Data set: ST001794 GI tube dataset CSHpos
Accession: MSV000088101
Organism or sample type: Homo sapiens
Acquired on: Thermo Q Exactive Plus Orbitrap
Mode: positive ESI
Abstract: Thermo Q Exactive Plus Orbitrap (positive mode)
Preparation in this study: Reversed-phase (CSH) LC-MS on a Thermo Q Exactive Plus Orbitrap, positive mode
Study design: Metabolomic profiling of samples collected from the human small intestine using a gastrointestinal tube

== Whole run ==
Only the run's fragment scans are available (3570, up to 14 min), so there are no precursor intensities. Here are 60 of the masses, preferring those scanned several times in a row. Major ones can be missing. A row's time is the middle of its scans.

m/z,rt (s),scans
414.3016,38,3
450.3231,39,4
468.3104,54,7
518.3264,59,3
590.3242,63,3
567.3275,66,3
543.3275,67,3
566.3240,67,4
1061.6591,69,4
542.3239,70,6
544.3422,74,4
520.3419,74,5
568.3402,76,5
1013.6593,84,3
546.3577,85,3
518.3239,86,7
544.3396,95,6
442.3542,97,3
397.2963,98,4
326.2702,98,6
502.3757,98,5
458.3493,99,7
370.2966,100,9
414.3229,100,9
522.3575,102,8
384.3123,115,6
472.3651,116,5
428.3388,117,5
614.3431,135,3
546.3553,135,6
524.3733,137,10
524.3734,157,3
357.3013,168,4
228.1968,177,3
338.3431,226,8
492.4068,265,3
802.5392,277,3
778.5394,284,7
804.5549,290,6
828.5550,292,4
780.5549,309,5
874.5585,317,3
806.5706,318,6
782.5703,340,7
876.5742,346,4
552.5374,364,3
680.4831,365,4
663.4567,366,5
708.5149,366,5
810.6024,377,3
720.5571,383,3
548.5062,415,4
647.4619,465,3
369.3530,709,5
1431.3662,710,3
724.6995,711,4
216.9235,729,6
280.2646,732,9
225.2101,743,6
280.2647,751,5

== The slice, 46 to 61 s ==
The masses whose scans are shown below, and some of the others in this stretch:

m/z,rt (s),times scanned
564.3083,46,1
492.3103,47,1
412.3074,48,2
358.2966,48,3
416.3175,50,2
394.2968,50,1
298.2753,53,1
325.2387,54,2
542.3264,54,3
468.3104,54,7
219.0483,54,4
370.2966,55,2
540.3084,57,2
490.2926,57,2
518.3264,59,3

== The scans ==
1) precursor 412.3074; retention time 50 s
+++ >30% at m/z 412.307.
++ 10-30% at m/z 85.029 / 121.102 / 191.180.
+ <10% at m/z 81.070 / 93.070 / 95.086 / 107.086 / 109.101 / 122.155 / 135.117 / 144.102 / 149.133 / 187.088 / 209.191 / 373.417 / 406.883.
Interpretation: Fragments are those of a acylcarnitine. Mass fits CAR 16:2;O, C23H41NO5, as [M+H]+.
Peaks:
412.307 C23H42NO5+ precursor
209.191 C14H25O+
191.180 C14H23+
149.133 C11H17+
144.102 C7H14NO2+
135.117 C10H15+
121.102 C9H13+
109.101 C8H13+
107.086 C8H11+
95.086 C7H11+
93.070 C7H9+
85.029 C4H5O2+
81.070 C6H9+

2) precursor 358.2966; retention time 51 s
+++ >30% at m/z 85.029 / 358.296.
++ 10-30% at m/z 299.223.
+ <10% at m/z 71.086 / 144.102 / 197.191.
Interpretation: Fragments are those of a acylcarnitine. Mass fits CAR 13:0, C20H39NO4, as [M+H]+.
Peaks:
358.296 C20H40NO4+ precursor
299.223 C17H31O4+
197.191 C13H25O+
85.029 C4H5O2+

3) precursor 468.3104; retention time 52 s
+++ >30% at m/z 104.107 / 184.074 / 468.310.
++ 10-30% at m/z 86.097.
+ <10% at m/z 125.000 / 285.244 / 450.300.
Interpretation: Fragments are those of a lysophosphatidylcholine. Mass fits LPC 14:0, C22H46NO7P, as [M+H]+.
Peaks:
468.310 C22H47NO7P+ precursor
450.300 C22H45NO6P+
184.074 C5H15NO4P+
125.000 C2H6O4P+
104.107 C5H14NO+
86.097 C5H12N+

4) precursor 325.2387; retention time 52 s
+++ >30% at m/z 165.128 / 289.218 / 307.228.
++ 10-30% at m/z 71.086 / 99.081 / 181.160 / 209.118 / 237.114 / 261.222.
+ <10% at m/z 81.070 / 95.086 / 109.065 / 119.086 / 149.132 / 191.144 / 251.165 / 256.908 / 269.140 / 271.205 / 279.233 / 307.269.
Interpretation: Ion C19H33O4+, likely [M+H]+ of C19H32O4; structure open.
Peaks:
307.228 C19H31O3+
289.218 C19H29O2+
279.233 C18H31O2+
261.222 C18H29O+
251.165 C15H23O3+
209.118 C12H17O3+
181.160 C12H21O+
165.128 C11H17O+
109.065 C7H9O+
99.081 C6H11O+
71.086 C5H11+

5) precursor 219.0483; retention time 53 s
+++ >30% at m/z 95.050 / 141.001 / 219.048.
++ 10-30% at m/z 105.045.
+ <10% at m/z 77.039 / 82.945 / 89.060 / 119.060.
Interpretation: The ion is C12H11O2S+.
Peaks:
219.048 C12H11O2S+ precursor
141.001 C6H5O2S+
95.050 C6H7O+
77.039 C6H5+

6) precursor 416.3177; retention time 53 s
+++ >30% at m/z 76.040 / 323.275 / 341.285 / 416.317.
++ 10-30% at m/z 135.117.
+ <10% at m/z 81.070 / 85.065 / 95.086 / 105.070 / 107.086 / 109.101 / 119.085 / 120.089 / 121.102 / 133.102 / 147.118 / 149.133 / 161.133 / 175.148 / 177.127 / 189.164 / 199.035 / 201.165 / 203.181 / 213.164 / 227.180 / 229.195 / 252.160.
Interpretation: The ion is C26H42NO3+.
Peaks:
416.317 C26H42NO3+ precursor
341.285 C24H37O+
323.275 C24H35+
252.160 C14H22NO3+
229.195 C17H25+
227.180 C17H23+
213.164 C16H21+
203.181 C15H23+
201.165 C15H21+
189.164 C14H21+
177.127 C12H17O+
175.148 C13H19+
161.133 C12H17+
149.133 C11H17+
147.118 C11H15+
135.117 C10H15+
133.102 C10H13+
121.102 C9H13+
119.085 C9H11+
109.101 C8H13+
107.086 C8H11+
105.070 C8H9+
95.086 C7H11+
85.065 C5H9O+
81.070 C6H9+
76.040 C2H6NO2+

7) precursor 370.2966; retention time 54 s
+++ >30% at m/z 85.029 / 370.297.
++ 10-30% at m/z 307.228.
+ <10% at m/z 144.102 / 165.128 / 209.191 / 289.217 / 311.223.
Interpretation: Fragments are those of a acylcarnitine. Mass fits CAR 14:1, C21H39NO4, as [M+H]+. The chain is known only by its carbons and double bonds.
Peaks:
370.297 C21H40NO4+ precursor
311.223 C18H31O4+
307.228 C19H31O3+
289.217 C19H29O2+
165.128 C11H17O+
85.029 C4H5O2+

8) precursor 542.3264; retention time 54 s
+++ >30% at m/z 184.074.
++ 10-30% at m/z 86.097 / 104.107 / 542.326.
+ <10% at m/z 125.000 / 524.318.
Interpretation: LPC 20:5, C28H48NO7P, [M+H]+; lysophosphatidylcholine by its class-specific fragments.
Peaks:
542.326 C28H49NO7P+ precursor
184.074 C5H15NO4P+
125.000 C2H6O4P+
104.107 C5H14NO+
86.097 C5H12N+

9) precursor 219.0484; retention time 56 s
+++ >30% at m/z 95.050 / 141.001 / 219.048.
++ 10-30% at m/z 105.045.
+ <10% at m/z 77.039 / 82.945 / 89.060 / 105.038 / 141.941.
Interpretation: The ion is C12H11O2S+.
Peaks:
219.048 C12H11O2S+ precursor
141.001 C6H5O2S+
95.050 C6H7O+

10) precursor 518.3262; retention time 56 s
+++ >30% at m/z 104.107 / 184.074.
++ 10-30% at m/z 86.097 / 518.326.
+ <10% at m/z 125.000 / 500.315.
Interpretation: Lipid: LPC 18:3 (C26H48NO7P, [M+H]+).
Peaks:
518.326 C26H49NO7P+ precursor
184.074 C5H15NO4P+
125.000 C2H6O4P+
104.107 C5H14NO+
86.097 C5H12N+

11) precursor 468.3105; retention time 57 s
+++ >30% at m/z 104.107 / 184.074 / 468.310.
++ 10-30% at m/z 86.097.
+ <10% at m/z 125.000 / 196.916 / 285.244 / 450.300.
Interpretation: LPC 14:0, C22H46NO7P, [M+H]+; lysophosphatidylcholine by its class-specific fragments.
Peaks:
468.310 C22H47NO7P+ precursor
450.300 C22H45NO6P+
184.074 C5H15NO4P+
125.000 C2H6O4P+
104.107 C5H14NO+
86.097 C5H12N+

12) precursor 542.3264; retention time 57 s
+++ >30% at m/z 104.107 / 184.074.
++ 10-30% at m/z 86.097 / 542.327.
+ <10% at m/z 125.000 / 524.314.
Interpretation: [M+H]+ of LPC 20:5, C28H48NO7P (rule-based lipid annotation).
Peaks:
542.327 C28H49NO7P+ precursor
524.314 C28H47NO6P+
184.074 C5H15NO4P+
125.000 C2H6O4P+
104.107 C5H14NO+
86.097 C5H12N+

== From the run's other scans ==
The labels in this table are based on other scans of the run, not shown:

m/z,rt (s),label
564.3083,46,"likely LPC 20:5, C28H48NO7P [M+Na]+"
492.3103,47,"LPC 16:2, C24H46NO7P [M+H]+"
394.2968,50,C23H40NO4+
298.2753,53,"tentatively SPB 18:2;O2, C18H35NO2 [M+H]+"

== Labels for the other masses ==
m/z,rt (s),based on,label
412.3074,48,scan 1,"CAR 16:2;O, C23H41NO5 [M+H]+"
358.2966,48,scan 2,"CAR 13:0, C20H39NO4 [M+H]+"
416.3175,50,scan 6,C26H42NO3+
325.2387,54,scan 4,probably C19H32O4 [M+H]+
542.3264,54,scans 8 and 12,"LPC 20:5, C28H48NO7P [M+H]+"
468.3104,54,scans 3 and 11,"LPC 14:0, C22H46NO7P [M+H]+"
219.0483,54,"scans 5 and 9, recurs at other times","C12H11O2S+ (perhaps background, or a peak's tail)"
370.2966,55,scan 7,"CAR 14:1, C21H39NO4 [M+H]+"
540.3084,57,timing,probably [M+Na]+ of the molecule that gives 518.3264 (LPC 18:3)
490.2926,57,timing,probably [M+Na]+ of the molecule that gives 468.3104 (LPC 14:0)
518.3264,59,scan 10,"LPC 18:3, C26H48NO7P [M+H]+"

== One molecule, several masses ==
- At 54 s, 2 masses probably come from one molecule, LPC 14:0 (C22H46NO7P): 468.3104 [M+H]+ and 490.2926 [M+Na]+.
- At 59 s, 2 masses probably come from one molecule, LPC 18:3 (C26H48NO7P): 518.3264 [M+H]+ and 540.3084 [M+Na]+.